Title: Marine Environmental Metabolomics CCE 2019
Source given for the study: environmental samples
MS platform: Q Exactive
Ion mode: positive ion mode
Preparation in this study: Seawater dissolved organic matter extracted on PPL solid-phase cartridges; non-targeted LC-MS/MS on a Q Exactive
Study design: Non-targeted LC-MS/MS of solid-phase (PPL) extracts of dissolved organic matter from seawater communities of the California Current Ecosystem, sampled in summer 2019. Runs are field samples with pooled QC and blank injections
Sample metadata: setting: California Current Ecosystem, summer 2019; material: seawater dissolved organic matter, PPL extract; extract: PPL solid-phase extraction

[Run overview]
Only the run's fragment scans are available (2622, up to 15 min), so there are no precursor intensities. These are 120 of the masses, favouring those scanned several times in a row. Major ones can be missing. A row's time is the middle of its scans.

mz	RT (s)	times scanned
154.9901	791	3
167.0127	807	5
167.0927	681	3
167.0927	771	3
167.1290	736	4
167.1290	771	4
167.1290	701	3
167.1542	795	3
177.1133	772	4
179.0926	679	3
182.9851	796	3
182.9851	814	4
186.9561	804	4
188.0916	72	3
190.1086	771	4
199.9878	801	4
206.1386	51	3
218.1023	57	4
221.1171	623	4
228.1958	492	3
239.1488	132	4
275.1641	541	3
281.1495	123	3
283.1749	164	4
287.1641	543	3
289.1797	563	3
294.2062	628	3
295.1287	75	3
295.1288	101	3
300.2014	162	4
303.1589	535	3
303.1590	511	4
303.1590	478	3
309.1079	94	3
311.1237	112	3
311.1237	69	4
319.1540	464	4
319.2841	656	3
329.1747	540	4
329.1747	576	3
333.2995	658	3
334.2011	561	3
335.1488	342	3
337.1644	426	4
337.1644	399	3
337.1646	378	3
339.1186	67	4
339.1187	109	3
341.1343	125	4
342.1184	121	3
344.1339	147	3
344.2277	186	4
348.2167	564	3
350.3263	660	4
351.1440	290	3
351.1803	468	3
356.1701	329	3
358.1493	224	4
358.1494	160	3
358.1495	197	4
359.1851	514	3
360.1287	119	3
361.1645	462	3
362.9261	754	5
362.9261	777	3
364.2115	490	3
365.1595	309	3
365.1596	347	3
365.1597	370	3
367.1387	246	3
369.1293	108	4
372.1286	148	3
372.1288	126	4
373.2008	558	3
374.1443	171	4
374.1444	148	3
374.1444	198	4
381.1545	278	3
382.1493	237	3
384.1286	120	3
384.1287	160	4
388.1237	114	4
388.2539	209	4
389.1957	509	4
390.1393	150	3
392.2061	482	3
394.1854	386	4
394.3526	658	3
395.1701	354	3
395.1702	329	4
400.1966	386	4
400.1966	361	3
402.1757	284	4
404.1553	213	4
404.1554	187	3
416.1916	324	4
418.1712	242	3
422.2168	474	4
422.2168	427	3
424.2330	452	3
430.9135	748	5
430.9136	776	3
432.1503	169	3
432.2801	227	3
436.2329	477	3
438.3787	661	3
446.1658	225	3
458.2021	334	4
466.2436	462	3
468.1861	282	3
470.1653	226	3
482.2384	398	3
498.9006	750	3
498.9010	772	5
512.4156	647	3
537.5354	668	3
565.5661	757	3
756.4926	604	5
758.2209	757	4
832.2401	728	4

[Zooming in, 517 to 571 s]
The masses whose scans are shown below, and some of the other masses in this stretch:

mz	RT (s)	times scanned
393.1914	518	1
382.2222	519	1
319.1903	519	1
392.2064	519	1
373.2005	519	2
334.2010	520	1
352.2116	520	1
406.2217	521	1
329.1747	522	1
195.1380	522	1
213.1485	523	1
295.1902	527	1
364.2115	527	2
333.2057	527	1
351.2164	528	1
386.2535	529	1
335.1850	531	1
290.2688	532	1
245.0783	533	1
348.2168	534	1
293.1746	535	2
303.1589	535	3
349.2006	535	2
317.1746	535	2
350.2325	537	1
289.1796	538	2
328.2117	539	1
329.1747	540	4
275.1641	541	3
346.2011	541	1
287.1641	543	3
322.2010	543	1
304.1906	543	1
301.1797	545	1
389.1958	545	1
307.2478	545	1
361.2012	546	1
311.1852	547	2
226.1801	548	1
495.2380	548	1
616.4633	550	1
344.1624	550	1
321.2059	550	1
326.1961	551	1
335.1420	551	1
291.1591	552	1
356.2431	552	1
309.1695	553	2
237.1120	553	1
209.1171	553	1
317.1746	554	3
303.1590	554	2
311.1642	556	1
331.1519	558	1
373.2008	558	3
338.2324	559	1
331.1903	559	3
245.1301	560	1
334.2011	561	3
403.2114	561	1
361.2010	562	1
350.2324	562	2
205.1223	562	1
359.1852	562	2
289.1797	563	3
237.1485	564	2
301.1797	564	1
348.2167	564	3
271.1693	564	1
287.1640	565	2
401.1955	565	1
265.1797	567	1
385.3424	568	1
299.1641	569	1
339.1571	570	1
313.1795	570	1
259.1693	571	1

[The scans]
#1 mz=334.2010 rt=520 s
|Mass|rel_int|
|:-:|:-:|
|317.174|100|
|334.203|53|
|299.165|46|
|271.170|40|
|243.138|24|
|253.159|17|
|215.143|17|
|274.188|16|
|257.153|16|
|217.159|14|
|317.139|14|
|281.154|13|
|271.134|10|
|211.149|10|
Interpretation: Likely formula C19H24O4 ([M+NH4]+, ion C19H28NO4+).

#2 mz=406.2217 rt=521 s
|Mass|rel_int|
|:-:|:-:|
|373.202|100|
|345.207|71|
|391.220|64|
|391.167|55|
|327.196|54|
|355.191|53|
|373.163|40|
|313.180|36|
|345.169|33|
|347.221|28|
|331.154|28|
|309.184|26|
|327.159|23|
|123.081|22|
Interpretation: Ion formula probably C22H32NO6+. Confidence 0.64.
Fragment ions: m/z 345.207 C21H29O4+ | m/z 331.154 C19H23O5+ | m/z 327.196 C21H27O3+ | m/z 327.159 C20H23O4+ | m/z 313.180 C20H25O3+ | m/z 123.081 C8H11O+

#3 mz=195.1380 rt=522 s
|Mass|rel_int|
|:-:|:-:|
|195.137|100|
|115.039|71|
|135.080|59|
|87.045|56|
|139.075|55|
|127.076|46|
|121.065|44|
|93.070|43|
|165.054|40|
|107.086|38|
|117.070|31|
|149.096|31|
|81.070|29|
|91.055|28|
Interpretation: Composition C12H19O2+; not identified further. Confidence 1.00.
Fragment ions: m/z 195.137 C12H19O2+ precursor | m/z 149.096 C10H13O+ | m/z 139.075 C8H11O2+ | m/z 135.080 C9H11O+ | m/z 127.076 C7H11O2+ | m/z 121.065 C8H9O+ | m/z 117.070 C9H9+ | m/z 107.086 C8H11+ | m/z 93.070 C7H9+ | m/z 91.055 C7H7+ | m/z 87.045 C4H7O2+ | m/z 81.070 C6H9+

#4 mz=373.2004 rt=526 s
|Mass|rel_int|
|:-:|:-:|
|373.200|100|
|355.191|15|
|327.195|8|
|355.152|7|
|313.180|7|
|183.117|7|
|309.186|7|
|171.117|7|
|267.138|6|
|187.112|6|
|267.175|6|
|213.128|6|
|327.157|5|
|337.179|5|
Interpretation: Precursor loses H2O to 355.191, CH2O2 to 327.195, C2H4O2 to 313.180, CH2O2 + H2O to 309.186. Fragments with one fitting formula: 171.117 C13H15+.

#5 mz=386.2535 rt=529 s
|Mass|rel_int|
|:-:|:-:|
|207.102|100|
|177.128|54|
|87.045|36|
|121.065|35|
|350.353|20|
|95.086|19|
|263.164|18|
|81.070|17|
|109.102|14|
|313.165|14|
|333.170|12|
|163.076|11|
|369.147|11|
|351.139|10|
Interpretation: Composition C20H36NO6+; not identified further. Confidence 0.90.
Fragment ions: m/z 313.165 C16H25O6+ | m/z 207.102 C12H15O3+ | m/z 177.128 C12H17O+ | m/z 163.076 C10H11O2+ | m/z 121.065 C8H9O+ | m/z 109.102 C8H13+ | m/z 95.086 C7H11+ | m/z 87.045 C4H7O2+ | m/z 81.070 C6H9+
Chance of each structure for C20H32O6 [M+NH4]+: Platenolide A, CCC1CC(C)C(=O)C=CC=CCC(C)OC(=O)CC(O)C(OC)C1O, p=10% | not listed, p=90%

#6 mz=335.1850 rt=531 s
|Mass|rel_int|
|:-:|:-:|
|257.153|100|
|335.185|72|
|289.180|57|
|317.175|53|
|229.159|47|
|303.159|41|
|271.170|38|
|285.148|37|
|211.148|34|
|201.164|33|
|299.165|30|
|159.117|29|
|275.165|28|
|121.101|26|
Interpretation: Composition C19H27O5+; not identified further. Confidence 1.00.
Fragment ions: m/z 335.185 C19H27O5+ precursor | m/z 317.175 C19H25O4+ | m/z 299.165 C19H23O3+ | m/z 289.180 C18H25O3+ | m/z 275.165 C17H23O3+ | m/z 271.170 C18H23O2+ | m/z 229.159 C16H21O+ | m/z 211.148 C16H19+ | m/z 201.164 C15H21+ | m/z 159.117 C12H15+ | m/z 121.101 C9H13+

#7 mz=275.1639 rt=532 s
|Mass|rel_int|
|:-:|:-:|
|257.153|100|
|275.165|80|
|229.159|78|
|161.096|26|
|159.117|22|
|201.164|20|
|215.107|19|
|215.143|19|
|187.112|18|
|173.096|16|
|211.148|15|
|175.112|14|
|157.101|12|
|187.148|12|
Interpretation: Composition C17H23O3+; not identified further. Confidence 1.00.
Fragment ions: m/z 275.165 C17H23O3+ precursor | m/z 229.159 C16H21O+ | m/z 215.107 C14H15O2+ | m/z 211.148 C16H19+ | m/z 201.164 C15H21+ | m/z 187.148 C14H19+ | m/z 187.112 C13H15O+ | m/z 175.112 C12H15O+ | m/z 161.096 C11H13O+ | m/z 159.117 C12H15+

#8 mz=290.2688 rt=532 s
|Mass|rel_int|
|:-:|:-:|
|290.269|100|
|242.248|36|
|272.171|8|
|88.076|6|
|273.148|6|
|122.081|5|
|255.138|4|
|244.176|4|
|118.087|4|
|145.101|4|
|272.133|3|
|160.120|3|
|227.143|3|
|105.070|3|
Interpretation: Ion formula probably C16H36NO3+. Confidence 0.88.
Fragment ions: m/z 290.269 C16H36NO3+ precursor | m/z 242.248 C15H32NO+ | m/z 122.081 C4H12NO3+ | m/z 118.087 C5H12NO2+ | m/z 105.070 C8H9+ | m/z 88.076 C4H10NO+
Chance of each structure for C16H36NO3 [M]+: dodecyl-hydroxy-bis(2-hydroxyethyl)azanium, CCCCCCCCCCCC[N+](O)(CCO)CCO, p=19% | CCCCCCCCCCCC[N+](CO)(CO)CCO (in silico), p=3% | not listed, p=78%

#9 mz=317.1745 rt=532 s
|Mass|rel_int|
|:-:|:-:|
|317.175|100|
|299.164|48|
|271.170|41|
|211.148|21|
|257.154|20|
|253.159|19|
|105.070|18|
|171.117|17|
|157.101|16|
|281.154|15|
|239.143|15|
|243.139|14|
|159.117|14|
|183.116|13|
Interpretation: Likely formula C19H24O4 ([M+H]+, ion C19H25O4+). Confidence 0.74.
Fragment ions: m/z 317.175 C19H25O4+ precursor | m/z 299.164 C19H23O3+ | m/z 281.154 C19H21O2+ | m/z 271.170 C18H23O2+ | m/z 257.154 C17H21O2+ | m/z 253.159 C18H21O+ | m/z 243.139 C16H19O2+ | m/z 239.143 C17H19O+ | m/z 211.148 C16H19+ | m/z 171.117 C13H15+ | m/z 159.117 C12H15+ | m/z 105.070 C8H9+

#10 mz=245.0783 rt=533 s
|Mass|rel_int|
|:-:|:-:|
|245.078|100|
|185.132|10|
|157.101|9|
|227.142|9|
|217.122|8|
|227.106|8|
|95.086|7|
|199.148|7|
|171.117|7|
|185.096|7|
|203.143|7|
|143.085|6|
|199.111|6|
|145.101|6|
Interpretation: Ion formula probably C12H14NaO4+.

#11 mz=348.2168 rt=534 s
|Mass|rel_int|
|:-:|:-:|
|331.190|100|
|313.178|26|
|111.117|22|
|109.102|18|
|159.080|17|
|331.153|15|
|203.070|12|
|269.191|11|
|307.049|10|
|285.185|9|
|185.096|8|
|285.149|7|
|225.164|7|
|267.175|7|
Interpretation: Likely formula C20H26O4 ([M+NH4]+, ion C20H30NO4+).

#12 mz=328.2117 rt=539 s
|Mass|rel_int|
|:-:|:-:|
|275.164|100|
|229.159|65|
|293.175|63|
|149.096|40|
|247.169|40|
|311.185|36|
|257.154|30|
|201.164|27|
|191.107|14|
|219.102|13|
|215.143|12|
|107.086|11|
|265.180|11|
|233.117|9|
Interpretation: Likely formula C17H26O5 ([M+NH4]+, ion C17H30NO5+). Confidence 1.00.
Fragment ions: m/z 265.180 C16H25O3+ | m/z 257.154 C17H21O2+ | m/z 247.169 C16H23O2+ | m/z 233.117 C14H17O3+ | m/z 229.159 C16H21O+ | m/z 215.143 C15H19O+ | m/z 201.164 C15H21+ | m/z 149.096 C10H13O+ | m/z 107.086 C8H11+

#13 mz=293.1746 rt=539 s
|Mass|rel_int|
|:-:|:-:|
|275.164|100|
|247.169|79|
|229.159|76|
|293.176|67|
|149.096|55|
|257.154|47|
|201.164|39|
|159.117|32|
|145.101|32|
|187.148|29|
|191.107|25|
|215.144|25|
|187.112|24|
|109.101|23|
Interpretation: Appears at about the same time as scan 12, and the two masses fit one molecule, C17H26O5, as [M+NH4]+ there and [M+H-H2O]+ here. That would make the ion C17H25O4+.
Fragment ions: m/z 293.176 C17H25O4+ precursor | m/z 257.154 C17H21O2+ | m/z 247.169 C16H23O2+ | m/z 229.159 C16H21O+ | m/z 215.144 C15H19O+ | m/z 201.164 C15H21+ | m/z 191.107 C12H15O2+ | m/z 187.148 C14H19+ | m/z 187.112 C13H15O+ | m/z 159.117 C12H15+ | m/z 149.096 C10H13O+ | m/z 145.101 C11H13+ | m/z 109.101 C8H13+

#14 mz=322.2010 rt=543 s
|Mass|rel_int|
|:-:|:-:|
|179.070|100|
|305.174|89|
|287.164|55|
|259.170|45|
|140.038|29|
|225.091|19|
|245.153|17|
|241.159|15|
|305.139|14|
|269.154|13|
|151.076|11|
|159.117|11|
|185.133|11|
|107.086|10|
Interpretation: Likely formula C18H24O4 ([M+NH4]+, ion C18H28NO4+).

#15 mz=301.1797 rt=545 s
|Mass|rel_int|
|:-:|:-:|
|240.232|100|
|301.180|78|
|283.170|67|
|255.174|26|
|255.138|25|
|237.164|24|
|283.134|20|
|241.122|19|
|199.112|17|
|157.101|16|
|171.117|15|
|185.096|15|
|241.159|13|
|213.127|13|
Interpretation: Composition C19H25O3+; not identified further. Confidence 1.00.
Fragment ions: m/z 301.180 C19H25O3+ precursor | m/z 283.170 C19H23O2+ | m/z 255.174 C18H23O+ | m/z 255.138 C17H19O2+ | m/z 241.159 C17H21O+ | m/z 237.164 C18H21+ | m/z 213.127 C15H17O+ | m/z 199.112 C14H15O+ | m/z 185.096 C13H13O+ | m/z 171.117 C13H15+

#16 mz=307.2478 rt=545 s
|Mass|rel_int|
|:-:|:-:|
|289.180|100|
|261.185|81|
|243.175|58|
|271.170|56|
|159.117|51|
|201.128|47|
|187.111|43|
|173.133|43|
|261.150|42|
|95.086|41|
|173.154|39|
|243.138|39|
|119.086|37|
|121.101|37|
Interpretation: Composition C16H35O5+; not identified further. A better scan would help confirm this.

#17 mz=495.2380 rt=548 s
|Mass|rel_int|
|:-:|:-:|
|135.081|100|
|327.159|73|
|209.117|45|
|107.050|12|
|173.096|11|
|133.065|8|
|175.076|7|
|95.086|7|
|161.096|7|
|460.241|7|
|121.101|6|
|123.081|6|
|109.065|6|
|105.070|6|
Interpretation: Likely formula C29H34O7 ([M+H]+, ion C29H35O7+). Confidence 0.90. Class: Benzene and substituted derivatives.
Fragment ions: m/z 209.117 C12H17O3+ | m/z 175.076 C11H11O2+ | m/z 161.096 C11H13O+ | m/z 135.081 C9H11O+ | m/z 133.065 C9H9O+ | m/z 123.081 C8H11O+ | m/z 121.101 C9H13+ | m/z 109.065 C7H9O+ | m/z 107.050 C7H7O+ | m/z 105.070 C8H9+ | m/z 95.086 C7H11+
Chance of each structure for C29H34O7 [M+H]+: CC(=O)c1ccc(OCC(O)COc2ccc(C(C)(C)c3ccc(OCC(O)CO)cc3)cc2)cc1 (in silico), p=21% | not listed, p=79%

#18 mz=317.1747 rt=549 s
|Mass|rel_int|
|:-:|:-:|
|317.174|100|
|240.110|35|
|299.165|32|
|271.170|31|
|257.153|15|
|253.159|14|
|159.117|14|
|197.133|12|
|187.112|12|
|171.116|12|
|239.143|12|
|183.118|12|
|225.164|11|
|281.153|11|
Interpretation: Likely formula C19H24O4 ([M+H]+, ion C19H25O4+). Confidence 0.74.
Fragment ions: m/z 317.174 C19H25O4+ precursor | m/z 299.165 C19H23O3+ | m/z 271.170 C18H23O2+ | m/z 253.159 C18H21O+ | m/z 239.143 C17H19O+ | m/z 225.164 C17H21+ | m/z 197.133 C15H17+ | m/z 187.112 C13H15O+ | m/z 183.118 C14H15+ | m/z 171.116 C13H15+ | m/z 159.117 C12H15+

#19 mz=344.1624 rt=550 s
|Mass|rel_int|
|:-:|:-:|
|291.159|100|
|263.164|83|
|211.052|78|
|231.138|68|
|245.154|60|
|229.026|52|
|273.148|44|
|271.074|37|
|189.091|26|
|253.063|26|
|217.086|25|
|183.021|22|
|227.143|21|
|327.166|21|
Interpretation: Unassigned.

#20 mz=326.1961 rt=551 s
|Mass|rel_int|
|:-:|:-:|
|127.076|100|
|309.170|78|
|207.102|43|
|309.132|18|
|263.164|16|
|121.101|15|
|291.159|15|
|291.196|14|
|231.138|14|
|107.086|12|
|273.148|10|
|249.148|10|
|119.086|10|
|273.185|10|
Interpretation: Likely formula C17H24O5 ([M+NH4]+, ion C17H28NO5+). Confidence 0.86.
Fragment ions: m/z 291.159 C17H23O4+ | m/z 263.164 C16H23O3+ | m/z 231.138 C15H19O2+ | m/z 207.102 C12H15O3+ | m/z 127.076 C7H11O2+ | m/z 121.101 C9H13+ | m/z 119.086 C9H11+ | m/z 107.086 C8H11+

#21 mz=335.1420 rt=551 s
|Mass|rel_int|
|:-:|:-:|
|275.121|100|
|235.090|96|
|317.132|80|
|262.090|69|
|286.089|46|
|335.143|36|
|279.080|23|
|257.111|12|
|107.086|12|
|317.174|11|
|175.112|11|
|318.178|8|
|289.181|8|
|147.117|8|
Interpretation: Precursor loses H2O to 317.132, C4H8 to 279.080, C2H4O2 to 275.121. Fragments with one fitting formula: 147.117 C11H15+, 107.086 C8H11+.

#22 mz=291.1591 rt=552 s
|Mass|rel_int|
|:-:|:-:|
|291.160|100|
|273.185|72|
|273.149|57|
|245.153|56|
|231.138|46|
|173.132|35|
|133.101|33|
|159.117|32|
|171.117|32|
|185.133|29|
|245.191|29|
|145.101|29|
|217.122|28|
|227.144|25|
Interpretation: Appears at about the same time as scan 20, and together they fit one molecule, C17H24O5, as [M+NH4]+ there and [M+H-H2O]+ here. That would make the ion C17H23O4+.
Fragment ions: m/z 291.160 C17H23O4+ precursor | m/z 273.149 C17H21O3+ | m/z 245.153 C16H21O2+ | m/z 231.138 C15H19O2+ | m/z 227.144 C16H19O+ | m/z 217.122 C14H17O2+ | m/z 185.133 C14H17+ | m/z 173.132 C13H17+ | m/z 171.117 C13H15+ | m/z 159.117 C12H15+ | m/z 145.101 C11H13+ | m/z 133.101 C10H13+

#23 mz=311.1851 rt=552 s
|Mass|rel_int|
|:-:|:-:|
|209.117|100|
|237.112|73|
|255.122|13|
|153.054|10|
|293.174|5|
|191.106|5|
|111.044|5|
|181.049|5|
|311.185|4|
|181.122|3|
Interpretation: Ion formula probably C17H27O5+. Confidence 0.83.
Fragment ions: m/z 311.185 C17H27O5+ precursor | m/z 209.117 C12H17O3+ | m/z 191.106 C12H15O2+ | m/z 181.049 C9H9O4+ | m/z 153.054 C8H9O3+ | m/z 111.044 C6H7O2+

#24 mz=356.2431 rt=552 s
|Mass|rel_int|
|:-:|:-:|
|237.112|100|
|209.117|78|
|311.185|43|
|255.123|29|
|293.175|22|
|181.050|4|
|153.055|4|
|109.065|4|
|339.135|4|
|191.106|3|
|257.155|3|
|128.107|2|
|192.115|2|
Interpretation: Likely formula C19H30O5 ([M+NH4]+, ion C19H34NO5+). Confidence 0.87.
Fragment ions: m/z 311.185 C17H27O5+ | m/z 293.175 C17H25O4+ | m/z 255.123 C13H19O5+ | m/z 209.117 C12H17O3+ | m/z 181.050 C9H9O4+ | m/z 153.055 C8H9O3+

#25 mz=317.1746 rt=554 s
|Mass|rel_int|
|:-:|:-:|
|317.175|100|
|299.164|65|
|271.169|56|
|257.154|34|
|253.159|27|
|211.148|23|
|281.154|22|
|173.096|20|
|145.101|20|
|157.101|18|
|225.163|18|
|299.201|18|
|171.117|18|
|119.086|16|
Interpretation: Likely formula C19H24O4 ([M+H]+, ion C19H25O4+). Confidence 0.74.
Fragment ions: m/z 317.175 C19H25O4+ precursor | m/z 299.164 C19H23O3+ | m/z 281.154 C19H21O2+ | m/z 271.169 C18H23O2+ | m/z 257.154 C17H21O2+ | m/z 253.159 C18H21O+ | m/z 211.148 C16H19+ | m/z 171.117 C13H15+ | m/z 145.101 C11H13+ | m/z 119.086 C9H11+

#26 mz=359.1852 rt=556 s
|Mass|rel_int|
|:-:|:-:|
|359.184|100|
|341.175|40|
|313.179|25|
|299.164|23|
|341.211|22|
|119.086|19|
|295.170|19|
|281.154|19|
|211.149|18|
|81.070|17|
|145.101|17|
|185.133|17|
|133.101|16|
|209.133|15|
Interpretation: Precursor loses C2H4O2 to 299.164, CH2O2 + H2O to 295.170. Fragments with one fitting formula: 133.101 C10H13+, 119.086 C9H11+, 81.070 C6H9+.

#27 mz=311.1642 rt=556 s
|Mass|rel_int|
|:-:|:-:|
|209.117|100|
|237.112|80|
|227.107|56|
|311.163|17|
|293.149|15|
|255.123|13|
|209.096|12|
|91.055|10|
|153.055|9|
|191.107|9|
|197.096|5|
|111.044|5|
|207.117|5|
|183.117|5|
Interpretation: Ion formula probably C20H23O3+. Another ion of the same compound would help confirm this. Confidence 0.86.
Fragment ions: m/z 311.163 C20H23O3+ precursor | m/z 227.107 C15H15O2+ | m/z 209.117 C12H17O3+ | m/z 209.096 C15H13O+ | m/z 207.117 C16H15+ | m/z 197.096 C14H13O+ | m/z 191.107 C12H15O2+ | m/z 183.117 C14H15+ | m/z 153.055 C8H9O3+ | m/z 111.044 C6H7O2+ | m/z 91.055 C7H7+

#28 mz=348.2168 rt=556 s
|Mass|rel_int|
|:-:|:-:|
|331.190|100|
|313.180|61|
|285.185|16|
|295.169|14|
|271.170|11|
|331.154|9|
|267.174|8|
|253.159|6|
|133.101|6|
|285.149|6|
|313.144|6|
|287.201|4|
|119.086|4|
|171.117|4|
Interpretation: Likely formula C20H26O4 ([M+NH4]+, ion C20H30NO4+).

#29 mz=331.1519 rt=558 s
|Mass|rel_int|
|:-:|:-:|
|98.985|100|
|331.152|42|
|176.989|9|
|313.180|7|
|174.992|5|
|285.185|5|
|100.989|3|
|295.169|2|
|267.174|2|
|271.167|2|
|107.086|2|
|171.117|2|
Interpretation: Candidate ion formulas, none certain: C12H28O8P+ 0.43.

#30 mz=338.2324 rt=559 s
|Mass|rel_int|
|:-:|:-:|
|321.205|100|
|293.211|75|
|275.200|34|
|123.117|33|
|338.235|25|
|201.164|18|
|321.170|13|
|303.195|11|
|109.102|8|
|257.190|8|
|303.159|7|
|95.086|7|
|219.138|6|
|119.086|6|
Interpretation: Likely formula C19H28O4 ([M+NH4]+, ion C19H32NO4+).

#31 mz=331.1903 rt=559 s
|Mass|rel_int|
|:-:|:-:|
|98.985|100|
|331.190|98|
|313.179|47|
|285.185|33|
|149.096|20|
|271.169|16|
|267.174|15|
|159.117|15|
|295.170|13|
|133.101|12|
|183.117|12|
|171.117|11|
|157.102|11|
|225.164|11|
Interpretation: Composition C20H27O4+; not identified further. Confidence 1.00.
Fragment ions: m/z 331.190 C20H27O4+ precursor | m/z 295.170 C20H23O2+ | m/z 285.185 C19H25O2+ | m/z 267.174 C19H23O+ | m/z 225.164 C17H21+ | m/z 183.117 C14H15+ | m/z 171.117 C13H15+ | m/z 159.117 C12H15+ | m/z 149.096 C10H13O+ | m/z 133.101 C10H13+

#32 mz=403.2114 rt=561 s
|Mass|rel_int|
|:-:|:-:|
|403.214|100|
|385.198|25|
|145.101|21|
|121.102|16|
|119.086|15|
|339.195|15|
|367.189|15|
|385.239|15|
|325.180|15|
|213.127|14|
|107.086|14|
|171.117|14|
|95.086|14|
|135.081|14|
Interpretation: Composition C23H31O6+; not identified further. Confidence 0.97.
Fragment ions: m/z 403.214 C23H31O6+ precursor | m/z 325.180 C21H25O3+ | m/z 171.117 C13H15+ | m/z 145.101 C11H13+ | m/z 135.081 C9H11O+ | m/z 121.102 C9H13+ | m/z 119.086 C9H11+ | m/z 107.086 C8H11+ | m/z 95.086 C7H11+

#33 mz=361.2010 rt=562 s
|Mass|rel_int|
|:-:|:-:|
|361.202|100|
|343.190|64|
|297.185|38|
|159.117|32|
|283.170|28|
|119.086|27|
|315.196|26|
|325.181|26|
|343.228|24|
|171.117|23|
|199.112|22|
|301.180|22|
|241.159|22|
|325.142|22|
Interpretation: Composition C21H29O5+; not identified further. Confidence 1.00.
Fragment ions: m/z 361.202 C21H29O5+ precursor | m/z 325.181 C21H25O3+ | m/z 315.196 C20H27O3+ | m/z 301.180 C19H25O3+ | m/z 297.185 C20H25O2+ | m/z 283.170 C19H23O2+ | m/z 241.159 C17H21O+ | m/z 199.112 C14H15O+ | m/z 171.117 C13H15+ | m/z 159.117 C12H15+ | m/z 119.086 C9H11+

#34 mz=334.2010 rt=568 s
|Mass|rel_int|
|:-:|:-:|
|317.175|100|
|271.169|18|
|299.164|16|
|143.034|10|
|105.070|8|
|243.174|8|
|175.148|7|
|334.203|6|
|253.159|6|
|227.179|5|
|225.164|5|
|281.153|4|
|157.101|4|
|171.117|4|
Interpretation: Likely formula C19H24O4 ([M+NH4]+, ion C19H28NO4+).

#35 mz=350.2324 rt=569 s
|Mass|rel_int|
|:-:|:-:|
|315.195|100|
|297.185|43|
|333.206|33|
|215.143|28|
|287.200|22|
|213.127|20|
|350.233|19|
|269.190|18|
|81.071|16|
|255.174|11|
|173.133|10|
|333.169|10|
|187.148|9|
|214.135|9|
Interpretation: Likely formula C20H28O4 ([M+NH4]+, ion C20H32NO4+).

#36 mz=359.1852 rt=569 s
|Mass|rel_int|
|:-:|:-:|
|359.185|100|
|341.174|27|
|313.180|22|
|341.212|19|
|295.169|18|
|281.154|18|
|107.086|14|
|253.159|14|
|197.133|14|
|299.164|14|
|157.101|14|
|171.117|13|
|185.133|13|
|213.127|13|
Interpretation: Composition C21H27O5+; not identified further. Confidence 1.00.
Fragment ions: m/z 359.185 C21H27O5+ precursor | m/z 313.180 C20H25O3+ | m/z 299.164 C19H23O3+ | m/z 295.169 C20H23O2+ | m/z 281.154 C19H21O2+ | m/z 253.159 C18H21O+ | m/z 213.127 C15H17O+ | m/z 197.133 C15H17+ | m/z 185.133 C14H17+ | m/z 171.117 C13H15+ | m/z 107.086 C8H11+

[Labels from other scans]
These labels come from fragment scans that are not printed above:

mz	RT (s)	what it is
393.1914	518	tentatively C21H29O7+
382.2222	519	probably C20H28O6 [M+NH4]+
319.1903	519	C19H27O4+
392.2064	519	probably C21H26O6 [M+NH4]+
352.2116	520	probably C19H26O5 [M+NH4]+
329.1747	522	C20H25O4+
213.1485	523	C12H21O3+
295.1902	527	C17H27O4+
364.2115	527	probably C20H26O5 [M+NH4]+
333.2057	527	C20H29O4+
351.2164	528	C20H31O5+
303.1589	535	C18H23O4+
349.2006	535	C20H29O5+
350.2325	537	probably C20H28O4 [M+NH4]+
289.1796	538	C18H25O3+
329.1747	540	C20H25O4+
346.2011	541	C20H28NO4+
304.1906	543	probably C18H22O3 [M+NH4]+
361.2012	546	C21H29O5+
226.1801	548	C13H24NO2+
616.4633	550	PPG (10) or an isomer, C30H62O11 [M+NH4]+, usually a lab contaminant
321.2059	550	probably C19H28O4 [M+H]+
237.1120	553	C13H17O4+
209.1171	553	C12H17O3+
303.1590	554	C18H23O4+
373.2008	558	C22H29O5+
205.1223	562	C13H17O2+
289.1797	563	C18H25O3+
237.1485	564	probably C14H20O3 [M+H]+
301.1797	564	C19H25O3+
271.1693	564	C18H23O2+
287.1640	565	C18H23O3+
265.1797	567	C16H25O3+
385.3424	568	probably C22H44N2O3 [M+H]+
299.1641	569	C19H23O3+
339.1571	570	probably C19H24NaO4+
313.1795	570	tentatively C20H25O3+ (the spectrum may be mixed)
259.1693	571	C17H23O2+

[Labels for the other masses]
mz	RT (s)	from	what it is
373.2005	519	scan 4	unknown
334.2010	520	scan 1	probably C19H24O4 [M+NH4]+
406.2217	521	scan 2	tentatively C22H32NO6+
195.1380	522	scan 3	C12H19O2+
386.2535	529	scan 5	C20H36NO6+
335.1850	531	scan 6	C19H27O5+
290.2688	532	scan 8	tentatively C16H36NO3+
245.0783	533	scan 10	tentatively C12H14NaO4+
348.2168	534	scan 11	probably C20H26O4 [M+NH4]+
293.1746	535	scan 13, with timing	probably [M+H-H2O]+ of the molecule that gives 328.2117 (C17H26O5)
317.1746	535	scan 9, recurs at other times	probably C19H24O4 [M+H]+ (perhaps background, or a peak's tail)
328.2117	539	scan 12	probably C17H26O5 [M+NH4]+
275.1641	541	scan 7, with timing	probably [M+H-2H2O]+ of the molecule that gives 328.2117 (C17H26O5)
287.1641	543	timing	probably [M+H-H2O]+ of the molecule that gives 322.2010 (C18H24O4)
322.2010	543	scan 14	probably C18H24O4 [M+NH4]+
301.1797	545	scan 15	C19H25O3+
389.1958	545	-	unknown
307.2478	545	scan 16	probably C16H35O5+
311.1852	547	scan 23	tentatively C17H27O5+
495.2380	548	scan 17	probably C29H34O7 [M+H]+
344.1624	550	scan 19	unknown
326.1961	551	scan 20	probably C17H24O5 [M+NH4]+
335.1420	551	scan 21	unknown
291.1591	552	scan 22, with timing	probably [M+H-H2O]+ of the molecule that gives 326.1961 (C17H24O5)
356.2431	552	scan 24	probably C19H30O5 [M+NH4]+
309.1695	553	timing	probably [M+H]+ of the molecule that gives 326.1961 (C17H24O5)
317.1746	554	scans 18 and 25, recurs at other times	probably C19H24O4 [M+H]+ (perhaps background, or a peak's tail)
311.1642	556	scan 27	tentatively C20H23O3+
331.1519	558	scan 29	unknown
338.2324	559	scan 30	probably C19H28O4 [M+NH4]+
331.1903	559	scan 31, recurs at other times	C20H27O4+ (perhaps background, or a peak's tail)
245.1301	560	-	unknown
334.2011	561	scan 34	probably C19H24O4 [M+NH4]+
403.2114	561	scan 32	C23H31O6+
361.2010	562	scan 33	C21H29O5+
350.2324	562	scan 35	probably C20H28O4 [M+NH4]+
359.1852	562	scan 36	C21H27O5+
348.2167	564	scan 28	probably C20H26O4 [M+NH4]+
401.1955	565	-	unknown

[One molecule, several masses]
- At 539 s, 3 masses probably come from one molecule, C17H26O5: 328.2117 [M+NH4]+, 293.1746 [M+H-H2O]+ and 275.1641 [M+H-2H2O]+.
- At 543 s, 2 masses probably come from one molecule, C18H24O4: 322.2010 [M+NH4]+ and 287.1641 [M+H-H2O]+.
- At 551 s, 3 masses probably come from one molecule, C17H24O5: 326.1961 [M+NH4]+, 309.1695 [M+H]+ and 291.1591 [M+H-H2O]+.